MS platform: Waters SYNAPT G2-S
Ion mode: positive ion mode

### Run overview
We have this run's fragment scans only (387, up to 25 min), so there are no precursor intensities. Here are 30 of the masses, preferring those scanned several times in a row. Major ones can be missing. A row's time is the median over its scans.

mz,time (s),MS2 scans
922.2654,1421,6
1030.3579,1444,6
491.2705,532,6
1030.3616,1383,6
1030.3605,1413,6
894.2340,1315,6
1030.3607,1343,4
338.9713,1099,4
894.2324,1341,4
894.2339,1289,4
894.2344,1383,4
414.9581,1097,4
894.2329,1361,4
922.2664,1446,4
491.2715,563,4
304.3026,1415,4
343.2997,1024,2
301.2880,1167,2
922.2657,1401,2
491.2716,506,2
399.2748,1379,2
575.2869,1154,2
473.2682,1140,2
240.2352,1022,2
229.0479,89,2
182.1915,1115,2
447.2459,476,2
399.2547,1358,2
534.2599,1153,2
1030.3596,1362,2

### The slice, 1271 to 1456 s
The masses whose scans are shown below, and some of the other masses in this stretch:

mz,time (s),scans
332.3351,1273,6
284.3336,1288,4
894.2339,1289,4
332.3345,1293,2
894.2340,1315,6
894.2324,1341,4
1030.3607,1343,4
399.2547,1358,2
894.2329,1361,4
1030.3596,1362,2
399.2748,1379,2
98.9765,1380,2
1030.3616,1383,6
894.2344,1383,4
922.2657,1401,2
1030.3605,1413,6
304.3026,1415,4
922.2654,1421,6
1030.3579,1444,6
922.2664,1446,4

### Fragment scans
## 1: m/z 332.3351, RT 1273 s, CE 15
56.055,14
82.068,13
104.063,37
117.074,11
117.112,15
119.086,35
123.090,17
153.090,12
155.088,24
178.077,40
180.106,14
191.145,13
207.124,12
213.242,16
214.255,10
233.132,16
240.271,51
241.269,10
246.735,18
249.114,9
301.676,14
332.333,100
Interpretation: Losses from the precursor: C3H9NO2 to 241.269. No formula scored well. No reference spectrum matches.

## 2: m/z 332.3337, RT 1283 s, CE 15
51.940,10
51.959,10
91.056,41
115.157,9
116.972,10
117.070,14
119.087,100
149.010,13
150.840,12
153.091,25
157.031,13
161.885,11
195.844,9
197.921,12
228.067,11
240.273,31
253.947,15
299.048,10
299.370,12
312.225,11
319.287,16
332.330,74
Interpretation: The ion is C23H42N+. A better scan would help confirm this.

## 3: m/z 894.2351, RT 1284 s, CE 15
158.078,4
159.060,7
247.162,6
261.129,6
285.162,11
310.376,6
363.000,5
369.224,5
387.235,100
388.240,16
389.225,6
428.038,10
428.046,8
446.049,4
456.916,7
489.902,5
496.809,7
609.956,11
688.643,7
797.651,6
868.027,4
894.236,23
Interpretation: Ion C29H51N7O17P3S+, likely [M+H]+ of C29H50N7O17P3S; structure open. Confidence 0.83. Class: Fatty Acyls. A better scan would help confirm this.
Structure candidates for C29H50N7O17P3S [M+H]+, most likely first: octanoyl-CoA, CCCCCCCC(=O)SCCNC(=O)CCNC(=O)C(O)C(C)(C)COP(=O)(O)OP(=O)(O)OCC1OC(n2cnc3c(N)ncnc32)C(O)C1OP(=O)(O)O: 0.42; CCCCCC(C)C(=O)SCCNC(=O)CCNC(=O)C(O)C(C)(C)COP(=O)(O)OP(=O)(O)OCC1OC(n2cnc3c(N)ncnc32)C(O)C1OP(=O)(O)O: 0.04; Valproyl-CoA, CCCC(CCC)C(=O)SCCNC(=O)CCNC(=O)C(O)C(C)(C)COP(=O)(O)OP(=O)(O)OCC1OC(n2cnc3c(N)ncnc32)C(O)C1OP(=O)(O)O: 0.03; CC(CC(C)(C)C)C(=O)SCCNC(=O)CCNC(=O)C(O)C(C)(C)COP(=O)(O)OP(=O)(O)OCC1OC(n2cnc3c(N)ncnc32)C(O)C1OP(=O)(O)O: 0.03; CC(C)CCCCC(=O)SCCNC(=O)CCNC(=O)C(O)C(C)(C)COP(=O)(O)OP(=O)(O)OCC1OC(n2cnc3c(N)ncnc32)C(O)C1OP(=O)(O)O: 0.03; not listed: 0.45

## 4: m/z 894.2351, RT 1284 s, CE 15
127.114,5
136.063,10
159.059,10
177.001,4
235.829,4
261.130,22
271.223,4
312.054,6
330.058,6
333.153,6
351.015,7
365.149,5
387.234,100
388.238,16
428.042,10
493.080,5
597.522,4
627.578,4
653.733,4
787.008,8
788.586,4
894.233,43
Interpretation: Ion C29H51N7O17P3S+, likely [M+H]+ of C29H50N7O17P3S; structure open. A better scan would help confirm this. Confidence 0.83.
Assigned peaks: 894.233 = C29H51N7O17P3S+ precursor; 159.059 = C6H11N2OS+
Structure candidates for C29H50N7O17P3S [M+H]+, most likely first: octanoyl-CoA, CCCCCCCC(=O)SCCNC(=O)CCNC(=O)C(O)C(C)(C)COP(=O)(O)OP(=O)(O)OCC1OC(n2cnc3c(N)ncnc32)C(O)C1OP(=O)(O)O: 0.42; CCCCCC(C)C(=O)SCCNC(=O)CCNC(=O)C(O)C(C)(C)COP(=O)(O)OP(=O)(O)OCC1OC(n2cnc3c(N)ncnc32)C(O)C1OP(=O)(O)O: 0.04; Valproyl-CoA, CCCC(CCC)C(=O)SCCNC(=O)CCNC(=O)C(O)C(C)(C)COP(=O)(O)OP(=O)(O)OCC1OC(n2cnc3c(N)ncnc32)C(O)C1OP(=O)(O)O: 0.03; CC(CC(C)(C)C)C(=O)SCCNC(=O)CCNC(=O)C(O)C(C)(C)COP(=O)(O)OP(=O)(O)OCC1OC(n2cnc3c(N)ncnc32)C(O)C1OP(=O)(O)O: 0.03; CC(C)CCCCC(=O)SCCNC(=O)CCNC(=O)C(O)C(C)(C)COP(=O)(O)OP(=O)(O)OCC1OC(n2cnc3c(N)ncnc32)C(O)C1OP(=O)(O)O: 0.03; not listed: 0.45

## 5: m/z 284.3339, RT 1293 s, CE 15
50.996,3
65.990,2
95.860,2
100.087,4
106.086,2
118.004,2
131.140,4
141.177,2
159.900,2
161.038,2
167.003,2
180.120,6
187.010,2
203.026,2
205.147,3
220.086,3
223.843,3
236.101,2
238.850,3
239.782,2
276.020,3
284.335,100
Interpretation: No formula scored well. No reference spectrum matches.

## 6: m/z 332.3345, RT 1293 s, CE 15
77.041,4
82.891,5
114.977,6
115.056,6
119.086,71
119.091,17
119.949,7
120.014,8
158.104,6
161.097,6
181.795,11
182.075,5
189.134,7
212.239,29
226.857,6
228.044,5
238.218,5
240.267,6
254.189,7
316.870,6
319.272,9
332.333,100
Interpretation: The ion is C23H42N+. A better scan would help confirm this.

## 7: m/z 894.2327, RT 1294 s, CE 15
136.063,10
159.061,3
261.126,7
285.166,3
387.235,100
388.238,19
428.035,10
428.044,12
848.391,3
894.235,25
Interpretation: Ion C29H51N7O17P3S+, likely [M+H]+ of C29H50N7O17P3S; structure open. Confidence 0.93.
Structure candidates for C29H50N7O17P3S [M+H]+, most likely first: octanoyl-CoA, CCCCCCCC(=O)SCCNC(=O)CCNC(=O)C(O)C(C)(C)COP(=O)(O)OP(=O)(O)OCC1OC(n2cnc3c(N)ncnc32)C(O)C1OP(=O)(O)O: 0.52; CCCCCC(C)C(=O)SCCNC(=O)CCNC(=O)C(O)C(C)(C)COP(=O)(O)OP(=O)(O)OCC1OC(n2cnc3c(N)ncnc32)C(O)C1OP(=O)(O)O: 0.05; Valproyl-CoA, CCCC(CCC)C(=O)SCCNC(=O)CCNC(=O)C(O)C(C)(C)COP(=O)(O)OP(=O)(O)OCC1OC(n2cnc3c(N)ncnc32)C(O)C1OP(=O)(O)O: 0.04; CC(CC(C)(C)C)C(=O)SCCNC(=O)CCNC(=O)C(O)C(C)(C)COP(=O)(O)OP(=O)(O)OCC1OC(n2cnc3c(N)ncnc32)C(O)C1OP(=O)(O)O: 0.04; CC(C)CCCCC(=O)SCCNC(=O)CCNC(=O)C(O)C(C)(C)COP(=O)(O)OP(=O)(O)OCC1OC(n2cnc3c(N)ncnc32)C(O)C1OP(=O)(O)O: 0.04; not listed: 0.31

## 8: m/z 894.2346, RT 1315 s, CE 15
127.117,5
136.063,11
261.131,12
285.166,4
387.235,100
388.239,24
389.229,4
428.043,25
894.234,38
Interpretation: [M+H]+ of C29H50N7O17P3S; best candidate, uncertain: octanoyl-CoA, CCCCCCCC(=O)SCCNC(=O)CCNC(=O)C(O)C(C)(C)COP(=O)(O)OP(=O)(O)OCC1OC(n2cnc3c(N)ncnc32)C(O)C1OP(=O)(O)O. Confidence 0.51. Class: Fatty Acyls.
Structure candidates for C29H50N7O17P3S [M+H]+, most likely first: octanoyl-CoA, CCCCCCCC(=O)SCCNC(=O)CCNC(=O)C(O)C(C)(C)COP(=O)(O)OP(=O)(O)OCC1OC(n2cnc3c(N)ncnc32)C(O)C1OP(=O)(O)O: 0.51; CCCCCC(C)C(=O)SCCNC(=O)CCNC(=O)C(O)C(C)(C)COP(=O)(O)OP(=O)(O)OCC1OC(n2cnc3c(N)ncnc32)C(O)C1OP(=O)(O)O: 0.05; Valproyl-CoA, CCCC(CCC)C(=O)SCCNC(=O)CCNC(=O)C(O)C(C)(C)COP(=O)(O)OP(=O)(O)OCC1OC(n2cnc3c(N)ncnc32)C(O)C1OP(=O)(O)O: 0.04; CC(CC(C)(C)C)C(=O)SCCNC(=O)CCNC(=O)C(O)C(C)(C)COP(=O)(O)OP(=O)(O)OCC1OC(n2cnc3c(N)ncnc32)C(O)C1OP(=O)(O)O: 0.04; CC(C)CCCCC(=O)SCCNC(=O)CCNC(=O)C(O)C(C)(C)COP(=O)(O)OP(=O)(O)OCC1OC(n2cnc3c(N)ncnc32)C(O)C1OP(=O)(O)O: 0.04; not listed: 0.32

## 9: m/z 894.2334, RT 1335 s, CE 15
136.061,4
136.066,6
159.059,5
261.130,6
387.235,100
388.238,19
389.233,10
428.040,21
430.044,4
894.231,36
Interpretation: The ion is C29H51N7O17P3S+. Confidence 0.96.
Assigned peaks: 894.231 = C29H51N7O17P3S+ precursor; 159.059 = C6H11N2OS+

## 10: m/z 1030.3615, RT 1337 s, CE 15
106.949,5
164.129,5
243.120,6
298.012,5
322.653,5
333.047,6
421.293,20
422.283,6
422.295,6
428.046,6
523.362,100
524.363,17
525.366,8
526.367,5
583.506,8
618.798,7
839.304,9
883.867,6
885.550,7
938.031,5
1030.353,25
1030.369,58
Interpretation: No formula scored well. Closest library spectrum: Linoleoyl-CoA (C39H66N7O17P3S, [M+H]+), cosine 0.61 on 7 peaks; too weak to name it.

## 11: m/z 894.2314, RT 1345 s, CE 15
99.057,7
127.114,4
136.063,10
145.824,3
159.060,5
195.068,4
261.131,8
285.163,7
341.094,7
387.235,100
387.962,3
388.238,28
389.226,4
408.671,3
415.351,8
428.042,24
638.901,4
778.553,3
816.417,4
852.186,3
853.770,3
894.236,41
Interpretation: Ion C29H51N7O17P3S+, likely [M+H]+ of C29H50N7O17P3S; structure open. Confidence 0.91. Class: Fatty Acyls.
Assigned peaks: 99.057 = C4H7N2O+
Structure candidates for C29H50N7O17P3S [M+H]+, most likely first: octanoyl-CoA, CCCCCCCC(=O)SCCNC(=O)CCNC(=O)C(O)C(C)(C)COP(=O)(O)OP(=O)(O)OCC1OC(n2cnc3c(N)ncnc32)C(O)C1OP(=O)(O)O: 0.52; CCCCCC(C)C(=O)SCCNC(=O)CCNC(=O)C(O)C(C)(C)COP(=O)(O)OP(=O)(O)OCC1OC(n2cnc3c(N)ncnc32)C(O)C1OP(=O)(O)O: 0.05; Valproyl-CoA, CCCC(CCC)C(=O)SCCNC(=O)CCNC(=O)C(O)C(C)(C)COP(=O)(O)OP(=O)(O)OCC1OC(n2cnc3c(N)ncnc32)C(O)C1OP(=O)(O)O: 0.04; CC(CC(C)(C)C)C(=O)SCCNC(=O)CCNC(=O)C(O)C(C)(C)COP(=O)(O)OP(=O)(O)OCC1OC(n2cnc3c(N)ncnc32)C(O)C1OP(=O)(O)O: 0.04; CC(C)CCCCC(=O)SCCNC(=O)CCNC(=O)C(O)C(C)(C)COP(=O)(O)OP(=O)(O)OCC1OC(n2cnc3c(N)ncnc32)C(O)C1OP(=O)(O)O: 0.04; not listed: 0.31

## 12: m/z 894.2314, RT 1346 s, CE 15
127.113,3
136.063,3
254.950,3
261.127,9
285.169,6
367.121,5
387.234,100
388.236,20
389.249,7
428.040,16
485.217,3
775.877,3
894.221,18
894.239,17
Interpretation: Ion C29H51N7O17P3S+, likely [M+H]+ of C29H50N7O17P3S; structure open. Confidence 0.92. Class: Fatty Acyls.
Structure candidates for C29H50N7O17P3S [M+H]+, most likely first: octanoyl-CoA, CCCCCCCC(=O)SCCNC(=O)CCNC(=O)C(O)C(C)(C)COP(=O)(O)OP(=O)(O)OCC1OC(n2cnc3c(N)ncnc32)C(O)C1OP(=O)(O)O: 0.52; CCCCCC(C)C(=O)SCCNC(=O)CCNC(=O)C(O)C(C)(C)COP(=O)(O)OP(=O)(O)OCC1OC(n2cnc3c(N)ncnc32)C(O)C1OP(=O)(O)O: 0.05; Valproyl-CoA, CCCC(CCC)C(=O)SCCNC(=O)CCNC(=O)C(O)C(C)(C)COP(=O)(O)OP(=O)(O)OCC1OC(n2cnc3c(N)ncnc32)C(O)C1OP(=O)(O)O: 0.04; CC(CC(C)(C)C)C(=O)SCCNC(=O)CCNC(=O)C(O)C(C)(C)COP(=O)(O)OP(=O)(O)OCC1OC(n2cnc3c(N)ncnc32)C(O)C1OP(=O)(O)O: 0.04; CC(C)CCCCC(=O)SCCNC(=O)CCNC(=O)C(O)C(C)(C)COP(=O)(O)OP(=O)(O)OCC1OC(n2cnc3c(N)ncnc32)C(O)C1OP(=O)(O)O: 0.04; not listed: 0.31

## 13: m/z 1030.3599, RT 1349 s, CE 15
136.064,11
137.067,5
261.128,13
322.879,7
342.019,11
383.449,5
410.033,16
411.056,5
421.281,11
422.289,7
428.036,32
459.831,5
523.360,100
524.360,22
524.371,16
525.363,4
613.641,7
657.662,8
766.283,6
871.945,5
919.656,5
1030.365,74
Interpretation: Tentative: Linoleoyl-CoA (C39H66N7O17P3S, [M+H]+), CCCCCC=CCC=CCCCCCCCC(=O)SCCN=C(O)CCN=C(O)C(O)C(C)(C)COP(=O)(O)OP(=O)(O)OCC1OC(n2cnc3c(N)ncnc32)C(O)C1OP(=O)(O)O, or a close isomer. The spectrum does not place double bonds or branches.

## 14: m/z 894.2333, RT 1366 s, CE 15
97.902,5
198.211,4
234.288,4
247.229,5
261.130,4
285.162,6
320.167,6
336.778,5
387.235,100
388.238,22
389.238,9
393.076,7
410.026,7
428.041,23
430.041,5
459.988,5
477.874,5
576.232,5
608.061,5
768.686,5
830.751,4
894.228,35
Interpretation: Ion C29H51N7O17P3S+, likely [M+H]+ of C29H50N7O17P3S; structure open. A better scan would help confirm this. Confidence 0.83.
Structure candidates for C29H50N7O17P3S [M+H]+, most likely first: octanoyl-CoA, CCCCCCCC(=O)SCCNC(=O)CCNC(=O)C(O)C(C)(C)COP(=O)(O)OP(=O)(O)OCC1OC(n2cnc3c(N)ncnc32)C(O)C1OP(=O)(O)O: 0.38; Valproyl-CoA, CCCC(CCC)C(=O)SCCNC(=O)CCNC(=O)C(O)C(C)(C)COP(=O)(O)OP(=O)(O)OCC1OC(n2cnc3c(N)ncnc32)C(O)C1OP(=O)(O)O: 0.07; CC(C)CCCCC(=O)SCCNC(=O)CCNC(=O)C(O)C(C)(C)COP(=O)(O)OP(=O)(O)OCC1OC(n2cnc3c(N)ncnc32)C(O)C1OP(=O)(O)O: 0.03; CCC(C)CCCC(=O)SCCNC(=O)CCNC(=O)C(O)C(C)(C)COP(=O)(O)OP(=O)(O)OCC1OC(n2cnc3c(N)ncnc32)C(O)C1OP(=O)(O)O: 0.03; CCCCC(C)CC(=O)SCCNC(=O)CCNC(=O)C(O)C(C)(C)COP(=O)(O)OP(=O)(O)OCC1OC(n2cnc3c(N)ncnc32)C(O)C1OP(=O)(O)O: 0.03; not listed: 0.46

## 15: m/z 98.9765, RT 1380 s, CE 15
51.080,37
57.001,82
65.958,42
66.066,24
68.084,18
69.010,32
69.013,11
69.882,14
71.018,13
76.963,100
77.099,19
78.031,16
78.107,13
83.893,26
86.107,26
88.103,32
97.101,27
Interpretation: No formula scored well. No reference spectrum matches.

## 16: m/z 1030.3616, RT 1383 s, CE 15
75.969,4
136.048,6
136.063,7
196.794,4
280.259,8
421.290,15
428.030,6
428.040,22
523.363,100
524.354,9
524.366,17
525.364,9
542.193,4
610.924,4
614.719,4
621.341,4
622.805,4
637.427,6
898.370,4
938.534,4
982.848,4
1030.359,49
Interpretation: No formula scored well. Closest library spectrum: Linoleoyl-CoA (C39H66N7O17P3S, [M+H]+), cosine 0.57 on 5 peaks; too weak to name it.

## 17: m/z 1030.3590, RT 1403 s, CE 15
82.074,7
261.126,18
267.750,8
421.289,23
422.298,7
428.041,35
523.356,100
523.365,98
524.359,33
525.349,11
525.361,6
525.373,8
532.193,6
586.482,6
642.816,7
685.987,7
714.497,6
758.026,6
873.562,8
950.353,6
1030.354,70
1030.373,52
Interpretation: Tentative composition C39H67N7O17P3S+. Much of the strong signal is not assigned to this ion.

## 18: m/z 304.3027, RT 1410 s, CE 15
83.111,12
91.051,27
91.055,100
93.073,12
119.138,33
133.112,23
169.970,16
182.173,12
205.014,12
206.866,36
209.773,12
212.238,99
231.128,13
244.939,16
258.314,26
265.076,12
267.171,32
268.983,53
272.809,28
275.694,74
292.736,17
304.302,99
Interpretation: The ion is C21H38N+. A better scan would help confirm this. Much of the strong signal is not assigned to this ion.

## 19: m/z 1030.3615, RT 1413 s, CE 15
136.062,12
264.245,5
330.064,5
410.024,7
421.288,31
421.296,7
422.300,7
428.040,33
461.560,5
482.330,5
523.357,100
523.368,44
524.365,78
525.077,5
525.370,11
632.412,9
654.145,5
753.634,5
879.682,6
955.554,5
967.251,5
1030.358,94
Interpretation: Tentative composition C39H67N7O17P3S+. A better scan would help confirm this. Much of the strong signal is not assigned to this ion.

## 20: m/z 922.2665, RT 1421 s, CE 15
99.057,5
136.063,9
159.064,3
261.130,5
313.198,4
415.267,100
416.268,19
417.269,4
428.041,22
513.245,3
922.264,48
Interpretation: Ion C31H55N7O17P3S+, likely [M+H]+ of C31H54N7O17P3S; structure open. Confidence 0.92. Class: Fatty Acyls. A better scan would help confirm this.
Structure candidates for C31H54N7O17P3S [M+H]+, most likely first: decanoyl-CoA, CCCCCCCCCC(=O)SCCNC(=O)CCNC(=O)C(O)C(C)(C)COP(=O)(O)OP(=O)(O)OCC1OC(n2cnc3c(N)ncnc32)C(O)C1OP(=O)(O)O: 0.48; CCC(C)CCCCCC(=O)SCCNC(=O)CCNC(=O)C(O)C(C)(C)COP(=O)(O)OP(=O)(O)OCC1OC(n2cnc3c(N)ncnc32)C(O)C1OP(=O)(O)O: 0.05; CC(C)CCCCCCC(=O)SCCNC(=O)CCNC(=O)C(O)C(C)(C)COP(=O)(O)OP(=O)(O)OCC1OC(n2cnc3c(N)ncnc32)C(O)C1OP(=O)(O)O: 0.05; CCCCCC(C)CCC(=O)SCCNC(=O)CCNC(=O)C(O)C(C)(C)COP(=O)(O)OP(=O)(O)OCC1OC(n2cnc3c(N)ncnc32)C(O)C1OP(=O)(O)O: 0.05; CCCC(C)CCCCC(=O)SCCNC(=O)CCNC(=O)C(O)C(C)(C)COP(=O)(O)OP(=O)(O)OCC1OC(n2cnc3c(N)ncnc32)C(O)C1OP(=O)(O)O: 0.05; not listed: 0.32

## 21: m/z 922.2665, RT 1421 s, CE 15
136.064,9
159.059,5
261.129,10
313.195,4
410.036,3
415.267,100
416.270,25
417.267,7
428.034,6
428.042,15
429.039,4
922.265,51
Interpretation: The ion is C31H55N7O17P3S+. A better scan would help confirm this. Confidence 0.96.
Assigned peaks: 922.265 = C31H55N7O17P3S+ precursor; 159.059 = C6H11N2OS+

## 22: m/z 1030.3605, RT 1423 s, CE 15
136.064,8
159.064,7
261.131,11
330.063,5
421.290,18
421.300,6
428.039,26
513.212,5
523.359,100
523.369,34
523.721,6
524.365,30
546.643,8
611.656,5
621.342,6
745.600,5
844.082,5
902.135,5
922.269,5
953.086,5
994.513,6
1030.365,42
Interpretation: Tentative composition C39H67N7O17P3S+. A better scan would help confirm this. Much of the strong signal is not assigned to this ion.

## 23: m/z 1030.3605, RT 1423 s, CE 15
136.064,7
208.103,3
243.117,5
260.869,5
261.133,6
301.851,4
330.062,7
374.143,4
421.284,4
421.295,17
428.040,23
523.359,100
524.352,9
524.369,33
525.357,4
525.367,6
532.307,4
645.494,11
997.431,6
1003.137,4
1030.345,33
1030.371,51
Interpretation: The ion is C39H67N7O17P3S+. A better scan would help confirm this.

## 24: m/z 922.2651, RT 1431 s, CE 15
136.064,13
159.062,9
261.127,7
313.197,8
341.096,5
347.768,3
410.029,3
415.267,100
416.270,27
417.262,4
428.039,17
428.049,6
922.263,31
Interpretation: [M+H]+ of C31H54N7O17P3S; best candidate, uncertain: decanoyl-CoA, CCCCCCCCCC(=O)SCCNC(=O)CCNC(=O)C(O)C(C)(C)COP(=O)(O)OP(=O)(O)OCC1OC(n2cnc3c(N)ncnc32)C(O)C1OP(=O)(O)O. Confidence 0.53. Class: Fatty Acyls.
Structure candidates for C31H54N7O17P3S [M+H]+, most likely first: decanoyl-CoA, CCCCCCCCCC(=O)SCCNC(=O)CCNC(=O)C(O)C(C)(C)COP(=O)(O)OP(=O)(O)OCC1OC(n2cnc3c(N)ncnc32)C(O)C1OP(=O)(O)O: 0.53; CCC(C)CCCCCC(=O)SCCNC(=O)CCNC(=O)C(O)C(C)(C)COP(=O)(O)OP(=O)(O)OCC1OC(n2cnc3c(N)ncnc32)C(O)C1OP(=O)(O)O: 0.06; CC(C)CCCCCCC(=O)SCCNC(=O)CCNC(=O)C(O)C(C)(C)COP(=O)(O)OP(=O)(O)OCC1OC(n2cnc3c(N)ncnc32)C(O)C1OP(=O)(O)O: 0.06; CCCCCC(C)CCC(=O)SCCNC(=O)CCNC(=O)C(O)C(C)(C)COP(=O)(O)OP(=O)(O)OCC1OC(n2cnc3c(N)ncnc32)C(O)C1OP(=O)(O)O: 0.06; CCCC(C)CCCCC(=O)SCCNC(=O)CCNC(=O)C(O)C(C)(C)COP(=O)(O)OP(=O)(O)OCC1OC(n2cnc3c(N)ncnc32)C(O)C1OP(=O)(O)O: 0.05; not listed: 0.24

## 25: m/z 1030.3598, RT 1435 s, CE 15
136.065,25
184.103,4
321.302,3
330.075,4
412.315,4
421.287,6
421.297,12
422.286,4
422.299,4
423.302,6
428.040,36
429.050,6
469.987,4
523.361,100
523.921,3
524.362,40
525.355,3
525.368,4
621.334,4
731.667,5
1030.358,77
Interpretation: The ion is C39H67N7O17P3S+.

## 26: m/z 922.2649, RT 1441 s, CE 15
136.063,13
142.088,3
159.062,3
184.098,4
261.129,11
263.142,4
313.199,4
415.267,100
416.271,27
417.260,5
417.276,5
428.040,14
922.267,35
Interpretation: [M+H]+ of C31H54N7O17P3S; best candidate, uncertain: decanoyl-CoA, CCCCCCCCCC(=O)SCCNC(=O)CCNC(=O)C(O)C(C)(C)COP(=O)(O)OP(=O)(O)OCC1OC(n2cnc3c(N)ncnc32)C(O)C1OP(=O)(O)O. Confidence 0.52. Class: Fatty Acyls.
Structure candidates for C31H54N7O17P3S [M+H]+, most likely first: decanoyl-CoA, CCCCCCCCCC(=O)SCCNC(=O)CCNC(=O)C(O)C(C)(C)COP(=O)(O)OP(=O)(O)OCC1OC(n2cnc3c(N)ncnc32)C(O)C1OP(=O)(O)O: 0.52; CCC(C)CCCCCC(=O)SCCNC(=O)CCNC(=O)C(O)C(C)(C)COP(=O)(O)OP(=O)(O)OCC1OC(n2cnc3c(N)ncnc32)C(O)C1OP(=O)(O)O: 0.06; CC(C)CCCCCCC(=O)SCCNC(=O)CCNC(=O)C(O)C(C)(C)COP(=O)(O)OP(=O)(O)OCC1OC(n2cnc3c(N)ncnc32)C(O)C1OP(=O)(O)O: 0.06; CCCCCC(C)CCC(=O)SCCNC(=O)CCNC(=O)C(O)C(C)(C)COP(=O)(O)OP(=O)(O)OCC1OC(n2cnc3c(N)ncnc32)C(O)C1OP(=O)(O)O: 0.06; CCCC(C)CCCCC(=O)SCCNC(=O)CCNC(=O)C(O)C(C)(C)COP(=O)(O)OP(=O)(O)OCC1OC(n2cnc3c(N)ncnc32)C(O)C1OP(=O)(O)O: 0.05; not listed: 0.25

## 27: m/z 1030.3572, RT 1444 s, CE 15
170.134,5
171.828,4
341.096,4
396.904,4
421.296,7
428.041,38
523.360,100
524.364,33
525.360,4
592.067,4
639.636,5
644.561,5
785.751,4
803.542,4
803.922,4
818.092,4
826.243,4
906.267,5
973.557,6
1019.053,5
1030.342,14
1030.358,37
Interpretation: Tentative composition C39H67N7O17P3S+. Much of the strong signal is not assigned to this ion.

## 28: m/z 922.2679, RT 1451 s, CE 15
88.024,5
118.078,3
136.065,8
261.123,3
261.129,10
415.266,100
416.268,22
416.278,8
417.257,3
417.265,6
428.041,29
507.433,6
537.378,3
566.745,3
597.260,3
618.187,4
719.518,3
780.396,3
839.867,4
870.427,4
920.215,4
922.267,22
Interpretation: Ion C31H55N7O17P3S+, likely [M+H]+ of C31H54N7O17P3S; structure open. A better scan would help confirm this. Confidence 0.91.
Structure candidates for C31H54N7O17P3S [M+H]+, most likely first: decanoyl-CoA, CCCCCCCCCC(=O)SCCNC(=O)CCNC(=O)C(O)C(C)(C)COP(=O)(O)OP(=O)(O)OCC1OC(n2cnc3c(N)ncnc32)C(O)C1OP(=O)(O)O: 0.48; CCC(C)CCCCCC(=O)SCCNC(=O)CCNC(=O)C(O)C(C)(C)COP(=O)(O)OP(=O)(O)OCC1OC(n2cnc3c(N)ncnc32)C(O)C1OP(=O)(O)O: 0.05; CC(C)CCCCCCC(=O)SCCNC(=O)CCNC(=O)C(O)C(C)(C)COP(=O)(O)OP(=O)(O)OCC1OC(n2cnc3c(N)ncnc32)C(O)C1OP(=O)(O)O: 0.05; CCCCCC(C)CCC(=O)SCCNC(=O)CCNC(=O)C(O)C(C)(C)COP(=O)(O)OP(=O)(O)OCC1OC(n2cnc3c(N)ncnc32)C(O)C1OP(=O)(O)O: 0.05; CCCC(C)CCCCC(=O)SCCNC(=O)CCNC(=O)C(O)C(C)(C)COP(=O)(O)OP(=O)(O)OCC1OC(n2cnc3c(N)ncnc32)C(O)C1OP(=O)(O)O: 0.05; not listed: 0.32

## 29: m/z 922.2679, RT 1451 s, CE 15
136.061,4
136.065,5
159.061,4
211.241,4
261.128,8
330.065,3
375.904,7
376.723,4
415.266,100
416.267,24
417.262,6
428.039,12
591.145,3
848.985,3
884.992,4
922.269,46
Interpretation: Ion C31H55N7O17P3S+, likely [M+H]+ of C31H54N7O17P3S; structure open. Confidence 0.92. Class: Fatty Acyls. A better scan would help confirm this.
Structure candidates for C31H54N7O17P3S [M+H]+, most likely first: decanoyl-CoA, CCCCCCCCCC(=O)SCCNC(=O)CCNC(=O)C(O)C(C)(C)COP(=O)(O)OP(=O)(O)OCC1OC(n2cnc3c(N)ncnc32)C(O)C1OP(=O)(O)O: 0.48; CCC(C)CCCCCC(=O)SCCNC(=O)CCNC(=O)C(O)C(C)(C)COP(=O)(O)OP(=O)(O)OCC1OC(n2cnc3c(N)ncnc32)C(O)C1OP(=O)(O)O: 0.05; CC(C)CCCCCCC(=O)SCCNC(=O)CCNC(=O)C(O)C(C)(C)COP(=O)(O)OP(=O)(O)OCC1OC(n2cnc3c(N)ncnc32)C(O)C1OP(=O)(O)O: 0.05; CCCCCC(C)CCC(=O)SCCNC(=O)CCNC(=O)C(O)C(C)(C)COP(=O)(O)OP(=O)(O)OCC1OC(n2cnc3c(N)ncnc32)C(O)C1OP(=O)(O)O: 0.05; CCCC(C)CCCCC(=O)SCCNC(=O)CCNC(=O)C(O)C(C)(C)COP(=O)(O)OP(=O)(O)OCC1OC(n2cnc3c(N)ncnc32)C(O)C1OP(=O)(O)O: 0.05; not listed: 0.32

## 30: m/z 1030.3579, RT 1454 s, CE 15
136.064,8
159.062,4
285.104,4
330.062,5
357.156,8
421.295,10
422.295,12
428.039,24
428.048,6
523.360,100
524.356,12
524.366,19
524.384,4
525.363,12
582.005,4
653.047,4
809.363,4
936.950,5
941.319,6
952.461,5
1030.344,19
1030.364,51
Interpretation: No formula scored well. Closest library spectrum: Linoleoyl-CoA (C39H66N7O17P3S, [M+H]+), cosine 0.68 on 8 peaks; too weak to name it.

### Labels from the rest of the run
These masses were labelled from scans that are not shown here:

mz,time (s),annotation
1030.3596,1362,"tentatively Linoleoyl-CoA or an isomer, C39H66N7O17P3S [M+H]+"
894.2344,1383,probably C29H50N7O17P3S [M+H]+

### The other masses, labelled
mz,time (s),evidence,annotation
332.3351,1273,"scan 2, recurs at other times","probably C23H42N+ (perhaps background, or a peak's tail)"
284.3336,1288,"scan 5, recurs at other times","not assigned (perhaps background, or a peak's tail)"
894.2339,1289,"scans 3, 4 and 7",probably C29H50N7O17P3S [M+H]+
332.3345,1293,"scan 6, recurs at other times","probably C23H42N+ (perhaps background, or a peak's tail)"
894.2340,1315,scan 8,"tentatively octanoyl-CoA, C29H50N7O17P3S [M+H]+"
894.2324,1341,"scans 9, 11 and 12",probably C29H50N7O17P3S [M+H]+
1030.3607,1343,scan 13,"tentatively Linoleoyl-CoA or an isomer, C39H66N7O17P3S [M+H]+"
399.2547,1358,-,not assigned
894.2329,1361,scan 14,probably C29H50N7O17P3S [M+H]+
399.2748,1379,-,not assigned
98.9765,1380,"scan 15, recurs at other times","not assigned (perhaps background, or a peak's tail)"
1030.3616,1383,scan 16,not assigned
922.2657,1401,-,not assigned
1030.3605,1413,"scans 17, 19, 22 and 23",tentatively C39H67N7O17P3S+ (the spectrum may be mixed)
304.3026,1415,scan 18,probably C21H38N+ (the spectrum may be mixed)
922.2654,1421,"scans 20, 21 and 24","tentatively decanoyl-CoA, C31H54N7O17P3S [M+H]+"
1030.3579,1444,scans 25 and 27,probably C39H67N7O17P3S+
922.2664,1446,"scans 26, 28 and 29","tentatively decanoyl-CoA, C31H54N7O17P3S [M+H]+"